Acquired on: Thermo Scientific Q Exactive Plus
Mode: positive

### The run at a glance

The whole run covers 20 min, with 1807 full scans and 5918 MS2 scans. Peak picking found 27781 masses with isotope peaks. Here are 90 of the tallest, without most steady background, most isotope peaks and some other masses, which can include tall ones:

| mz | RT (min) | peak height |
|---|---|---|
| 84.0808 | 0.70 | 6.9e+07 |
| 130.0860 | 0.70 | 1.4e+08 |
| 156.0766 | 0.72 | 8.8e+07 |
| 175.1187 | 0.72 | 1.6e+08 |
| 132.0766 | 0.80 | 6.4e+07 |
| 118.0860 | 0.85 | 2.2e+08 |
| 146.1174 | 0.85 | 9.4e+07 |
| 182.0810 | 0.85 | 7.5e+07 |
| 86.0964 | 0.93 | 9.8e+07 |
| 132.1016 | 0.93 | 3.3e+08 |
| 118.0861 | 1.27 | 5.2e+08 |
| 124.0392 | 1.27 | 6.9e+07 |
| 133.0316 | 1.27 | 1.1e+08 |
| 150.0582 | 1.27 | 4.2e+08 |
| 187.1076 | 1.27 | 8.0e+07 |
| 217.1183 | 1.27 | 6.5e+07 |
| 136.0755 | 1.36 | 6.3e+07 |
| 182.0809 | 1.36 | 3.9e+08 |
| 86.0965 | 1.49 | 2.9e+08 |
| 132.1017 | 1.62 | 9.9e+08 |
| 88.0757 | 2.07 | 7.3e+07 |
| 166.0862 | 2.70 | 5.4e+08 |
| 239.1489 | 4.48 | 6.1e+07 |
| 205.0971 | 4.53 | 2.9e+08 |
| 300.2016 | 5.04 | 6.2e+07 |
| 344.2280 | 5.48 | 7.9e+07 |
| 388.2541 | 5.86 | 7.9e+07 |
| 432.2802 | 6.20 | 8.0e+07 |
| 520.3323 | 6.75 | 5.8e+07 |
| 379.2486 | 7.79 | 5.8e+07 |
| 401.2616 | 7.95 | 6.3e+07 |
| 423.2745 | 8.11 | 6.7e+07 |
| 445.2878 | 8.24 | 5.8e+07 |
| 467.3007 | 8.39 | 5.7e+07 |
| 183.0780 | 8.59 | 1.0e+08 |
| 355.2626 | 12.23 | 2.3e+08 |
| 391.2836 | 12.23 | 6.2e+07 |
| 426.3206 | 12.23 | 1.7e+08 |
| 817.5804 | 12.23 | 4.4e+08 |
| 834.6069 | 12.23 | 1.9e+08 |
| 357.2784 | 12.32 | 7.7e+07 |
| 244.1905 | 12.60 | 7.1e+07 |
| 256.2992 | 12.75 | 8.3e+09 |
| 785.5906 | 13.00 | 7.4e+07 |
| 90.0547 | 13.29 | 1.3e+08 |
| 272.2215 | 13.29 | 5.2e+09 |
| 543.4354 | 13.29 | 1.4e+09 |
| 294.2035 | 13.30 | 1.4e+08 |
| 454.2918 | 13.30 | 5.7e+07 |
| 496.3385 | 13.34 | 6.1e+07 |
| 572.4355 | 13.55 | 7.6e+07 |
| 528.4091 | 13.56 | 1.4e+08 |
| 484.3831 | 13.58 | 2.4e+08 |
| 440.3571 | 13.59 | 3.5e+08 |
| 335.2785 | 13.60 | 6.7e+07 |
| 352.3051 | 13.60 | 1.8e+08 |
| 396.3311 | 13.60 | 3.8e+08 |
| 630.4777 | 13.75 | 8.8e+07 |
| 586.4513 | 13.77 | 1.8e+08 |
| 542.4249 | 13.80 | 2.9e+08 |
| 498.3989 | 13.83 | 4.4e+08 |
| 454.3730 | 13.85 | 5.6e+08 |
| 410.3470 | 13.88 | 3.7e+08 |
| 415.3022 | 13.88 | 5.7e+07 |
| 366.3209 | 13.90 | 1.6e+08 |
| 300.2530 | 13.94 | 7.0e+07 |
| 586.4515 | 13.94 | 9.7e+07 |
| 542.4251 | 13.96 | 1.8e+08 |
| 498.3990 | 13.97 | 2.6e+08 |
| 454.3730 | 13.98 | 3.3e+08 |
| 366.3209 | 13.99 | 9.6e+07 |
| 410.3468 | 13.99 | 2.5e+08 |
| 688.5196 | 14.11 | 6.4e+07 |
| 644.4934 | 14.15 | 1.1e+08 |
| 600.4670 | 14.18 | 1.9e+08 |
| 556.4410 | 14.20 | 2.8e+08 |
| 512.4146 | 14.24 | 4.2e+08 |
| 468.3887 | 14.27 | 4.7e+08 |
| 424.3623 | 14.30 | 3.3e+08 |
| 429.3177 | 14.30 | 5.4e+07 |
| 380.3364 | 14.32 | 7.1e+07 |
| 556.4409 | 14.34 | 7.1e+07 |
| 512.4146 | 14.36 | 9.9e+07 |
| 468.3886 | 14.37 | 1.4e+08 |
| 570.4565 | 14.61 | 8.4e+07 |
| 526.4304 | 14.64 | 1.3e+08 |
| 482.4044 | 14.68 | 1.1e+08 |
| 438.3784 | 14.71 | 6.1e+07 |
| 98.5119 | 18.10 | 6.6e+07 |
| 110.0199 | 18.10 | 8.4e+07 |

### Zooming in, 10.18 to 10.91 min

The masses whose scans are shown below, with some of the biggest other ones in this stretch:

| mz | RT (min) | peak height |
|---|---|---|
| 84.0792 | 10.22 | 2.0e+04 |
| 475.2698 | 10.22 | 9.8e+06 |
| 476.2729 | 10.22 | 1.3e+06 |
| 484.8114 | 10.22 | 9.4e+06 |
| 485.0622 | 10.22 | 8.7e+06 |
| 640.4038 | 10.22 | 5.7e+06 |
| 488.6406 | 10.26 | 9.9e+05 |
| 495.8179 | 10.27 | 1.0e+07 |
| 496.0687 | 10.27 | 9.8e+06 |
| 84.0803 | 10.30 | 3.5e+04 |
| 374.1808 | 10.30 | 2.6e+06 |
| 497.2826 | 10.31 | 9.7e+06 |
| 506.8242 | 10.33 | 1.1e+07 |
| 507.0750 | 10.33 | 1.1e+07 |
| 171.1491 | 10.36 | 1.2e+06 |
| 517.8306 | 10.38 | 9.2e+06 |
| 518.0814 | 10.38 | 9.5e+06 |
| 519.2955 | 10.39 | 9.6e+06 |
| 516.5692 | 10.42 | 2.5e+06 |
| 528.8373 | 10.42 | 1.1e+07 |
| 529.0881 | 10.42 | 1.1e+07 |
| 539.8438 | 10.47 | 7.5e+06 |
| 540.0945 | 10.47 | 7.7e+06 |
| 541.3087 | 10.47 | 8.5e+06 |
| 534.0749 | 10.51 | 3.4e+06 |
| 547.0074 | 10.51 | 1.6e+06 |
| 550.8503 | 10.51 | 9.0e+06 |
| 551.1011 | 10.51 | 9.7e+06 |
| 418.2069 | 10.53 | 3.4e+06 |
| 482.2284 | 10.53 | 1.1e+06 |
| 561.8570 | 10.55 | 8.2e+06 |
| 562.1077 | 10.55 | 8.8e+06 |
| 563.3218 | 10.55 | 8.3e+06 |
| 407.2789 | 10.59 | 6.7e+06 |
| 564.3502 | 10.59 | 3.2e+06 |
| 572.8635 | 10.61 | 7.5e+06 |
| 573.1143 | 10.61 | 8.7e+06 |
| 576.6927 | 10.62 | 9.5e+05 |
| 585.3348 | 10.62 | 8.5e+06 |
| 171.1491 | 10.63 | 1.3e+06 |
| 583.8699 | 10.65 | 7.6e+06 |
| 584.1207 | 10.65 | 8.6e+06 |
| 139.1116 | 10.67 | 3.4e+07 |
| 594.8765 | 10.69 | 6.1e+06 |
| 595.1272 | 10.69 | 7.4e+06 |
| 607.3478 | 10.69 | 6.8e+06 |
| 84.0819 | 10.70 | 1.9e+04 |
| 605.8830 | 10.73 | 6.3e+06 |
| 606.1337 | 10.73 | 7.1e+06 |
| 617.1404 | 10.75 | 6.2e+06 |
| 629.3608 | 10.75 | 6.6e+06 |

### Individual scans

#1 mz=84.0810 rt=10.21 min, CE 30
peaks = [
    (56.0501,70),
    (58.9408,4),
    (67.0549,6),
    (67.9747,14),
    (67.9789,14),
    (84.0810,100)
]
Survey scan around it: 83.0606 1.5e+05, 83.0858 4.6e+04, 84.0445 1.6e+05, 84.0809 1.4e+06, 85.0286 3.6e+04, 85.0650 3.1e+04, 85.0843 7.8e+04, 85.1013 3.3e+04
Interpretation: Ion formula C5H10N+; adduct and structure open.
Candidates for C5H9N [M+H]+, with the chance of each: Pentanenitrile, CCCCC#N 0.33; 1,2,3,6-Tetrahydropyridine, C1=CCNCC1 0.05; N-ethylcyclopropen-1-amine, CCNC1=CC1 0.04; other 0.58
Fragment ions: 56.0501: C3H6N+; 67.0549: C5H7+; 84.0810: precursor

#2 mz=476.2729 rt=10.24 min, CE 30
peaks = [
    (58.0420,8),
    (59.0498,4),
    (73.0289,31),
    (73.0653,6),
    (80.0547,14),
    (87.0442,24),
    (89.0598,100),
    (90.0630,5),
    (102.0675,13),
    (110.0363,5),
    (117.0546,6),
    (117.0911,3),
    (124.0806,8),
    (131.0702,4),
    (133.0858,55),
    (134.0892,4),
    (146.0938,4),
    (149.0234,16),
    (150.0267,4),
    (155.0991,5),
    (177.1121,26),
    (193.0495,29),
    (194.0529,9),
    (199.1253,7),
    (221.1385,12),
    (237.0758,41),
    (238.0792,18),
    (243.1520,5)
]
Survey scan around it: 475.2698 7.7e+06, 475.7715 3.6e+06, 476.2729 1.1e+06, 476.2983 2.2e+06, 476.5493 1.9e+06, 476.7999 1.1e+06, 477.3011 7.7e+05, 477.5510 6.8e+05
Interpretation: Fragments with one fitting formula: 133.0858 C6H13O3+, 117.0546 C5H9O3+, 89.0598 C4H9O2+, 87.0442 C4H7O2+, 73.0653 C4H9O+, 73.0289 C3H5O2+. Possible markers: 133.0858 (polyethylene glycol unit), 89.0598 (polyethylene glycol unit). No formula scored well. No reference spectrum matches. The spectrum may be mixed.

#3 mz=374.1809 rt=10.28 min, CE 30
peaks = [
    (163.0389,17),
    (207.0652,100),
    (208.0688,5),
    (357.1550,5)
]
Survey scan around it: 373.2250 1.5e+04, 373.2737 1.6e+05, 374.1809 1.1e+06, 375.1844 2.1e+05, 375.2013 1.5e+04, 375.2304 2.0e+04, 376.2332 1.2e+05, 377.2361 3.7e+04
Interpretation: Ion formula C17H28NO8+; adduct and structure open. Another ion of the same compound would help confirm this. Some main peaks are unassigned, so the spectrum may be mixed.

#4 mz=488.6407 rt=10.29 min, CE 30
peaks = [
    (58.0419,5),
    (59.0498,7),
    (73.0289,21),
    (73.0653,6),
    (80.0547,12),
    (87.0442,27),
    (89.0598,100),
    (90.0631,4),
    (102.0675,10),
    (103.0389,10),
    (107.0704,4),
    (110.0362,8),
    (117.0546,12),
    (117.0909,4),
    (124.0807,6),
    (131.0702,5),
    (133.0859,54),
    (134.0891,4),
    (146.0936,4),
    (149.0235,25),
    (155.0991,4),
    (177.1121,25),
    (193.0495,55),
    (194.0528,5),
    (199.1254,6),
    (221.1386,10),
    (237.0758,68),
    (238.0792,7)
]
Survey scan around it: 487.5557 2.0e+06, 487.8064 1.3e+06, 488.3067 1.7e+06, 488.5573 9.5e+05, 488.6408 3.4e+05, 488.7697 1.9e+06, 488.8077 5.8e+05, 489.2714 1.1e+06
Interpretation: Fragments with one fitting formula: 133.0859 C6H13O3+, 131.0702 C6H11O3+, 117.0546 C5H9O3+, 103.0389 C4H7O3+, 89.0598 C4H9O2+, 87.0442 C4H7O2+, 73.0653 C4H9O+, 73.0289 C3H5O2+, 59.0498 C3H7O+. Possible markers: 133.0859 (polyethylene glycol unit), 89.0598 (polyethylene glycol unit). No formula scored well. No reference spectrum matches. The spectrum may be mixed.

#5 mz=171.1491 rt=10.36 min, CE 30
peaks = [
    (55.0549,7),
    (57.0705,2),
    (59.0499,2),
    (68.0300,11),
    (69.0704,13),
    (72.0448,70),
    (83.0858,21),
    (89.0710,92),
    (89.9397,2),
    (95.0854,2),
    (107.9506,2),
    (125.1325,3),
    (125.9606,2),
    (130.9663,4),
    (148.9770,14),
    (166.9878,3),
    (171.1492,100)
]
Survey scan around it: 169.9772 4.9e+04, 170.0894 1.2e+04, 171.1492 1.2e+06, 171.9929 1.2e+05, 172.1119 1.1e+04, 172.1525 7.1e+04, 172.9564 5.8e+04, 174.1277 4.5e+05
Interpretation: C9H19N2O+; most likely C9H18N2O as [M+H]+. No structure assigned.
Candidates for C9H18N2O [M+H]+, with the chance of each: 3-Cyclohexyl-1,1-dimethylurea, CN(C)C(=O)NC1CCCCC1 0.27; other 0.73
Fragment ions: 55.0549: C4H7+; 69.0704: C5H9+; 72.0448: C3H6NO+; 83.0858: C6H11+; 89.0710: C3H9N2O+; 171.1492: precursor

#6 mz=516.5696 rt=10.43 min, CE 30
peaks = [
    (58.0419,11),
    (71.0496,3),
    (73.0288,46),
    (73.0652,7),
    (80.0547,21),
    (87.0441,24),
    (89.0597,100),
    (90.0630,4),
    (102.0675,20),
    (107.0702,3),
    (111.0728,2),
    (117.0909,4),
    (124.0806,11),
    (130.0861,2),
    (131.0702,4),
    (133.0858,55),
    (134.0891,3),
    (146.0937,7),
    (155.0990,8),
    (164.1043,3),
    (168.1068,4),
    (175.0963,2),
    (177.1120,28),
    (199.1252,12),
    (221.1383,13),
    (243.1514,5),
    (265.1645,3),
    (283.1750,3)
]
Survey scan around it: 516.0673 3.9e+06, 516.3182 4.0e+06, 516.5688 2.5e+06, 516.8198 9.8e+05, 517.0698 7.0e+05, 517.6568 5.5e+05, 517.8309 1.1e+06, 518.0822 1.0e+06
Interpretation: Fragments with one fitting formula: 133.0858 C6H13O3+, 89.0597 C4H9O2+, 87.0441 C4H7O2+, 73.0652 C4H9O+, 73.0288 C3H5O2+. Possible markers: 133.0858 (polyethylene glycol unit), 89.0597 (polyethylene glycol unit). No formula scored well. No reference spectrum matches. The spectrum may be mixed.

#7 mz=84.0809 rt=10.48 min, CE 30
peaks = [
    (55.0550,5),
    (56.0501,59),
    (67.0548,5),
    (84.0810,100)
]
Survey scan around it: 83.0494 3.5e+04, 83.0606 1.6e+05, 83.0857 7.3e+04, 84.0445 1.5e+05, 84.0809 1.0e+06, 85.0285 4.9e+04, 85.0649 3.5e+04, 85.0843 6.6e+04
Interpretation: Ion formula C5H10N+; adduct and structure open.
Candidates, with the chance of each: Prolinol, OCC1CCCN1 as [M+H-H2O]+ 0.21; piperidin-3-ol, OC1CCCNC1 as [M+H-H2O]+ 0.10; Tetrahydropyridine, C1=CNCCC1 as [M+H]+ 0.05; other 0.64
Fragment ions: 55.0550: C4H7+; 56.0501: C3H6N+; 67.0548: C5H7+; 84.0810: precursor

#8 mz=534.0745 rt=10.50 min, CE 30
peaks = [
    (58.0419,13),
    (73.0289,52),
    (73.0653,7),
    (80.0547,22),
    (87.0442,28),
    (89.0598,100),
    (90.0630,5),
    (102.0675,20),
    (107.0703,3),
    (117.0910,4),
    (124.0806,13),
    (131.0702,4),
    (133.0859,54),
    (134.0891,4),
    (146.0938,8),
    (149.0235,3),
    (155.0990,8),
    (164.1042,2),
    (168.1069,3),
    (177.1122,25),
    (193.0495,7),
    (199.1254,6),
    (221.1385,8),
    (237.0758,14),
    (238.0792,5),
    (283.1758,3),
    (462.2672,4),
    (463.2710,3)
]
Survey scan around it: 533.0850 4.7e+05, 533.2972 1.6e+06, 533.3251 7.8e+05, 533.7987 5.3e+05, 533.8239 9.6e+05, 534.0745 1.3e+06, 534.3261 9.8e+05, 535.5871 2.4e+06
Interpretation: Fragments with one fitting formula: 133.0859 C6H13O3+, 89.0598 C4H9O2+, 87.0442 C4H7O2+, 73.0653 C4H9O+, 73.0289 C3H5O2+. Possible markers: 133.0859 (polyethylene glycol unit), 89.0598 (polyethylene glycol unit). No formula scored well. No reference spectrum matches. The spectrum may be mixed.

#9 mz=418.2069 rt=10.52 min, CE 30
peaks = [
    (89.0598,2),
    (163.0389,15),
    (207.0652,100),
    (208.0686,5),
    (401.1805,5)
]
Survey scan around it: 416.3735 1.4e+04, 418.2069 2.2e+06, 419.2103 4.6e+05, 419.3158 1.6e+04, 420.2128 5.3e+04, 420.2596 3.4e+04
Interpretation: No formula scored well. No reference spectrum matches.

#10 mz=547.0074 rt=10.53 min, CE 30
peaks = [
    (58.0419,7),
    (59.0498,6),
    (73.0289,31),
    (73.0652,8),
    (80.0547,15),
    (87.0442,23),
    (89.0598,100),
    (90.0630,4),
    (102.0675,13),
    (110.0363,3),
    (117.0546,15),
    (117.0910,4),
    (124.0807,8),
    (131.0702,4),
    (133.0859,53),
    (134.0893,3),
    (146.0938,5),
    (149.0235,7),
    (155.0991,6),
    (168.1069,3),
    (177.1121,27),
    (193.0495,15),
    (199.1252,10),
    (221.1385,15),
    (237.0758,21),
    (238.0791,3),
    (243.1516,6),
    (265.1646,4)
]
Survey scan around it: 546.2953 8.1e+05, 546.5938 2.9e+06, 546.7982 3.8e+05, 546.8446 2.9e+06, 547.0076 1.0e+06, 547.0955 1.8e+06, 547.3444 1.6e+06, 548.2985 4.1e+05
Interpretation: Fragments with one fitting formula: 133.0859 C6H13O3+, 117.0546 C5H9O3+, 89.0598 C4H9O2+, 87.0442 C4H7O2+, 73.0652 C4H9O+, 73.0289 C3H5O2+, 59.0498 C3H7O+. Possible markers: 133.0859 (polyethylene glycol unit), 89.0598 (polyethylene glycol unit). Ranked ion formulas (unconfirmed): C12H21O20P2+, score 0.10. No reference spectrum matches. The spectrum may be mixed.

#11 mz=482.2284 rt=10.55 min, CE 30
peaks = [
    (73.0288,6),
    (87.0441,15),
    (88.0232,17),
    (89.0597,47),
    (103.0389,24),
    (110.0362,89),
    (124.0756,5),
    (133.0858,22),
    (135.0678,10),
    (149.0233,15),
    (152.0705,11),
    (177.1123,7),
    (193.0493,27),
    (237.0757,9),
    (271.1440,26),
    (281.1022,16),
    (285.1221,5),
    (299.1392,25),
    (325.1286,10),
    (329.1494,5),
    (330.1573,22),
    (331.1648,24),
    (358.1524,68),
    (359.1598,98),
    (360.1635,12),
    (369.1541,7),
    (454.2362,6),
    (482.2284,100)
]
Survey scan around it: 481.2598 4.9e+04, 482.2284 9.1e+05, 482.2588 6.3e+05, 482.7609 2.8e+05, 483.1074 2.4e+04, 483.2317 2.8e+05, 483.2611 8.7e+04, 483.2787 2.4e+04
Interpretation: Ranked ion formulas (unconfirmed): C26H32N3O6+, score 0.55. If right, neutral C26H31N3O6, [M+H]+. If C26H32N3O6+: fragments: 359.1598 C19H23N2O5+, 331.1648 C18H23N2O4+, 329.1494 C18H21N2O4+, 299.1392 C17H19N2O3+, 285.1221 C16H17N2O3+, 281.1022 C14H17O6+, 271.1440 C16H19N2O2+, 237.0757 C12H13O5+, 193.0493 C10H9O4+, 152.0705 C8H10NO2+, 149.0233 C8H5O3+, 124.0756 C7H10NO+, 103.0389 C4H7O3+, 87.0441 C4H7O2+, 73.0288 C3H5O2+. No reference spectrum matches. The spectrum may be mixed.

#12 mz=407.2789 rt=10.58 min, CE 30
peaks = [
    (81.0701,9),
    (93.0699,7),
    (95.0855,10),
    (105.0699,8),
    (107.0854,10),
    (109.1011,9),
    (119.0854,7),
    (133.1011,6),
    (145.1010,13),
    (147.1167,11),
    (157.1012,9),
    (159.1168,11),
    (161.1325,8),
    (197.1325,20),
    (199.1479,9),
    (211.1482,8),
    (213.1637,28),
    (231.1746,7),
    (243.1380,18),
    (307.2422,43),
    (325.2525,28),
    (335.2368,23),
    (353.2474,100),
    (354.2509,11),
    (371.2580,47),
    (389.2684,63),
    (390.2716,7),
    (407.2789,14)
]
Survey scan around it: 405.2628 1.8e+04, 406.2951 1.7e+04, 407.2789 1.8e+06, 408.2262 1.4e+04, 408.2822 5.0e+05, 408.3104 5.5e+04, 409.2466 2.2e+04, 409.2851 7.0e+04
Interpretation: Level 2: 3-alpha-7-beta-12-keto | C24H38O5 | [M+H]+ | CC(CCC(=O)O)C1CCC2C3C(O)CC4CC(O)CCC4(C)C3CC(=O)C12C.
Fragment ions: 81.0701: C6H9+; 93.0699: C7H9+; 95.0855: C7H11+; 105.0699: C8H9+; 107.0854: C8H11+; 109.1011: C8H13+; 119.0854: C9H11+; 133.1011: C10H13+; 145.1010: C11H13+; 147.1167: C11H15+; 157.1012: C12H13+; 159.1168: C12H15+; 161.1325: C12H17+; 197.1325: C15H17+; 199.1479: C15H19+; 211.1482: C16H19+; 213.1637: C16H21+; 231.1746: C16H23O+; 307.2422: C23H31+; 325.2525: C23H33O+; 335.2368: C24H31O+; 353.2474: C24H33O2+; 371.2580: C24H35O3+; 389.2684: C24H37O4+; 407.2789: precursor

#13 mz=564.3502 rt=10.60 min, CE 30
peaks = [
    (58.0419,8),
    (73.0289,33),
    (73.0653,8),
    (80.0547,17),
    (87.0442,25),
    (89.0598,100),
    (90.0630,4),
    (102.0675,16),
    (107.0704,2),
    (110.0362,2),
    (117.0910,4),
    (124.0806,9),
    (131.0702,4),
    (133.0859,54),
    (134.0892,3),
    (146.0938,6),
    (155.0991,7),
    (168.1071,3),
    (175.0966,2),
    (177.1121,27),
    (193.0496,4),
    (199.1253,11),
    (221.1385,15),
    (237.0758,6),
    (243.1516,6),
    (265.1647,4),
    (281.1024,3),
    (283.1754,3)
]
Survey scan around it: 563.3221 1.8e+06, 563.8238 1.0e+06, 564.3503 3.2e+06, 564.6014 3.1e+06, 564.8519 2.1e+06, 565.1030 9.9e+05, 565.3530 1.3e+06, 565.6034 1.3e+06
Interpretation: Fragments with one fitting formula: 133.0859 C6H13O3+, 89.0598 C4H9O2+, 87.0442 C4H7O2+, 73.0653 C4H9O+, 73.0289 C3H5O2+. Possible markers: 133.0859 (polyethylene glycol unit), 89.0598 (polyethylene glycol unit). No formula scored well. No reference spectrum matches. The spectrum may be mixed.

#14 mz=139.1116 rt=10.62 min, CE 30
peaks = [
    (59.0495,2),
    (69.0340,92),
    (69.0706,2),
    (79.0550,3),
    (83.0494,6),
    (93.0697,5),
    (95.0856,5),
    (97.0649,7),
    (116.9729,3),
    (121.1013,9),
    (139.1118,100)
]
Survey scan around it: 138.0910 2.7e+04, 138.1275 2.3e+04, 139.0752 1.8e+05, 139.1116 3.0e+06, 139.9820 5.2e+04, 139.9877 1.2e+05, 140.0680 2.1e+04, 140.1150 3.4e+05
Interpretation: [M+H]+ of Isophorone (C9H14O); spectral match. CC1=CC(=O)CC(C)(C)C1. Compound class: Organic oxygen compounds / Organooxygen compounds.
Fragment ions: 69.0340: C4H5O+; 79.0550: C6H7+; 83.0494: C5H7O+; 93.0697: C7H9+; 95.0856: C7H11+; 97.0649: C6H9O+; 121.1013: C9H13+; 139.1118: precursor

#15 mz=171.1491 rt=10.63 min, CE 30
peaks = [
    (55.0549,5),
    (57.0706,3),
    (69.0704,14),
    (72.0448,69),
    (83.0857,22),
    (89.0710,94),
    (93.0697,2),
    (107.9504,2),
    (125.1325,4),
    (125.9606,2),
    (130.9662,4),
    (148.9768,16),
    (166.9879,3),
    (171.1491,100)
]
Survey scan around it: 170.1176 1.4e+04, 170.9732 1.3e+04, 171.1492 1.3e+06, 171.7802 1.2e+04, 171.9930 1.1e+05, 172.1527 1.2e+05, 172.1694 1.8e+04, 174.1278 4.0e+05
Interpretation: C9H19N2O+; most likely C9H18N2O as [M+H]+. No structure assigned.
Candidates for C9H18N2O [M+H]+, with the chance of each: 3-Cyclohexyl-1,1-dimethylurea, CN(C)C(=O)NC1CCCCC1 0.27; other 0.73
Fragment ions: 55.0549: C4H7+; 69.0704: C5H9+; 72.0448: C3H6NO+; 83.0857: C6H11+; 89.0710: C3H9N2O+; 171.1491: precursor

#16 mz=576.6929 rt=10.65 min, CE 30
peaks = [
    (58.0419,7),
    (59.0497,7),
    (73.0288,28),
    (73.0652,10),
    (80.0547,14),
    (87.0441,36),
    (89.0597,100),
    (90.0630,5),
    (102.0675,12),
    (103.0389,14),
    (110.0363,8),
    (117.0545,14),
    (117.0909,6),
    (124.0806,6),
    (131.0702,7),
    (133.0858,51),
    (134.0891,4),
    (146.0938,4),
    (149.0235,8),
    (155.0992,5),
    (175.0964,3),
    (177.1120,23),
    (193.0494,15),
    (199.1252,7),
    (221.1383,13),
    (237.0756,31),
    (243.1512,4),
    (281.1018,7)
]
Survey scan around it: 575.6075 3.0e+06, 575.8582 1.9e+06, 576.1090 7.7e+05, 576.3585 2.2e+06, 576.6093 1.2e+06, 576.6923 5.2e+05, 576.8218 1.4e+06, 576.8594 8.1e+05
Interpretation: Fragments with one fitting formula: 133.0858 C6H13O3+, 131.0702 C6H11O3+, 117.0909 C6H13O2+, 117.0545 C5H9O3+, 103.0389 C4H7O3+, 89.0597 C4H9O2+, 87.0441 C4H7O2+, 73.0652 C4H9O+, 73.0288 C3H5O2+, 59.0497 C3H7O+. Possible markers: 133.0858 (polyethylene glycol unit), 89.0597 (polyethylene glycol unit). No formula scored well. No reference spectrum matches. The spectrum may be mixed.

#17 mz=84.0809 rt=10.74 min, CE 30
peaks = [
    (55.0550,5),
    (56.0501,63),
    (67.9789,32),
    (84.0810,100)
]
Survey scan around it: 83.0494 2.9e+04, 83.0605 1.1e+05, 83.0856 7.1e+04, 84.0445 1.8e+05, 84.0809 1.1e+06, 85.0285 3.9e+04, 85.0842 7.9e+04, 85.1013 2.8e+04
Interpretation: C5H10N+; most likely C5H9N as [M+H]+. No structure assigned.
Candidates for C5H9N [M+H]+, with the chance of each: Pentanenitrile, CCCCC#N 0.37; 2-Methylbutyronitrile, CCC(C)C#N 0.19; 2-ethyl-3-methyl-2H-azirine, CCC1N=C1C 0.08; other 0.36
Fragment ions: 55.0550: C4H7+; 56.0501: C3H6N+; 84.0810: precursor

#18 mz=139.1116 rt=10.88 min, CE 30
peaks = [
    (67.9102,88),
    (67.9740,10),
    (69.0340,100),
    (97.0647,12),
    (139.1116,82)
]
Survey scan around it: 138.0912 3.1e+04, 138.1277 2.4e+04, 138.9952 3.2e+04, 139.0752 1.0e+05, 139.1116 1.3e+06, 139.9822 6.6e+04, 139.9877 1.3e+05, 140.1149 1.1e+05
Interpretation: Tentatively Isophorone, CC1=CC(=O)CC(C)(C)C1 or a related isomer (C9H14O, [M+H]+).
Candidates for C9H14O [M+H]+, with the chance of each: Isophorone, CC1=CC(=O)CC(C)(C)C1 0.47; Nona-2,5-dien-4-one, CC=CC(=O)C=CCCC 0.04; 6-methyl-5-methylidenehept-2-en-4-one, C=C(C(=O)C=CC)C(C)C 0.03; other 0.46
Fragment ions: 69.0340: C4H5O+; 97.0647: C6H9O+; 139.1116: precursor

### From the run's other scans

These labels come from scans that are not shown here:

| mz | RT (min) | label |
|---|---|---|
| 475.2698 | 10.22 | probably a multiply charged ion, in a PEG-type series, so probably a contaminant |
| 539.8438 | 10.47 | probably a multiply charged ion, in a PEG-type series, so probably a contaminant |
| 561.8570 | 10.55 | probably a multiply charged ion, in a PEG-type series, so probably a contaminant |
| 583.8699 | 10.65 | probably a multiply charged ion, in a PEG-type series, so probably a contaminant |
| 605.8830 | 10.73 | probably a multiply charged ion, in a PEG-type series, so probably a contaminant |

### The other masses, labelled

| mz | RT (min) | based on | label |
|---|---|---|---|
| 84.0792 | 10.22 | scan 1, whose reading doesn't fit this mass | no label |
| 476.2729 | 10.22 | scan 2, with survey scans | probably an isotope peak of 475.2698 |
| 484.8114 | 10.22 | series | likely an ethoxylated polymer, one of a series with steps of C2H4O |
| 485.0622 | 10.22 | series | likely an ethoxylated polymer, one of a series with steps of C2H4O |
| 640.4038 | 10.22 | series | likely an ethoxylated polymer, one of a series with steps of C2H4O |
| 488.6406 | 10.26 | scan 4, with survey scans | probably an isotope peak of 488.3064 |
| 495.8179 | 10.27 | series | likely an ethoxylated polymer, one of a series with steps of C2H4O |
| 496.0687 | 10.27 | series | likely an ethoxylated polymer, one of a series with steps of C2H4O |
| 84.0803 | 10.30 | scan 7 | C5H10N+ |
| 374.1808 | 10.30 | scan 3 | probably C17H28NO8+ (the spectrum may be mixed), in a PEG-type series, so probably a contaminant |
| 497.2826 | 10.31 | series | likely an ethoxylated polymer, one of a series with steps of C2H4O |
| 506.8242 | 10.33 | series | likely an ethoxylated polymer, one of a series with steps of C2H4O |
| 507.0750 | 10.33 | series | likely an ethoxylated polymer, one of a series with steps of C2H4O |
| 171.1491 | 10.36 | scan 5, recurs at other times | probably C9H18N2O [M+H]+ (perhaps background, or a peak's tail) |
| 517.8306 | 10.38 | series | likely an ethoxylated polymer, one of a series with steps of C2H4O |
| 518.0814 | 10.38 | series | likely an ethoxylated polymer, one of a series with steps of C2H4O |
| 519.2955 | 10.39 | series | likely an ethoxylated polymer, one of a series with steps of C2H4O |
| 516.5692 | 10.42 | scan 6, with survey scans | probably an isotope peak of 516.0676 |
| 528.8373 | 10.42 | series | likely an ethoxylated polymer, one of a series with steps of C2H4O |
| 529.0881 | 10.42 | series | likely an ethoxylated polymer, one of a series with steps of C2H4O |
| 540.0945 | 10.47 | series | likely an ethoxylated polymer, one of a series with steps of C2H4O |
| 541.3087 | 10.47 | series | likely an ethoxylated polymer, one of a series with steps of C2H4O |
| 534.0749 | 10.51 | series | likely an ethoxylated polymer, one of a series with steps of C2H4O |
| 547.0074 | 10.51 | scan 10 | no label |
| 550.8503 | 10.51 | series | likely an ethoxylated polymer, one of a series with steps of C2H4O |
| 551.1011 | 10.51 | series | likely an ethoxylated polymer, one of a series with steps of C2H4O |
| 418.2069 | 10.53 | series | likely an ethoxylated polymer, one of a series with steps of C2H4O |
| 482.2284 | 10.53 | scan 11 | no label |
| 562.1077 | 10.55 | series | likely an ethoxylated polymer, one of a series with steps of C2H4O |
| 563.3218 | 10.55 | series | likely an ethoxylated polymer, one of a series with steps of C2H4O |
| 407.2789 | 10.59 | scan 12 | putatively 3-alpha-7-beta-12-keto, C24H38O5 [M+H]+ |
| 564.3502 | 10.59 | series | likely an ethoxylated polymer, one of a series with steps of C2H4O |
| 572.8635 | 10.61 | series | likely an ethoxylated polymer, one of a series with steps of C2H4O |
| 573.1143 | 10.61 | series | likely an ethoxylated polymer, one of a series with steps of C2H4O |
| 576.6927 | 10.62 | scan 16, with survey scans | probably an isotope peak of 576.3585 |
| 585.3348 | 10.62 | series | likely an ethoxylated polymer, one of a series with steps of C2H4O |
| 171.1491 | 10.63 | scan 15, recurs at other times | probably C9H18N2O [M+H]+ (perhaps background, or a peak's tail) |
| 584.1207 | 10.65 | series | likely an ethoxylated polymer, one of a series with steps of C2H4O |
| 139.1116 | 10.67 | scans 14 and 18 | putatively Isophorone, C9H14O [M+H]+ |
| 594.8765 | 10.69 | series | likely an ethoxylated polymer, one of a series with steps of C2H4O |
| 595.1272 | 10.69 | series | likely an ethoxylated polymer, one of a series with steps of C2H4O |
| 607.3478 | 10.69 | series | likely an ethoxylated polymer, one of a series with steps of C2H4O |
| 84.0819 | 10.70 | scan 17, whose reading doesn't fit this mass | no label |
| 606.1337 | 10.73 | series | likely an ethoxylated polymer, one of a series with steps of C2H4O |
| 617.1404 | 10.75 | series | likely an ethoxylated polymer, one of a series with steps of C2H4O |
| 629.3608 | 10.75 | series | likely an ethoxylated polymer, one of a series with steps of C2H4O |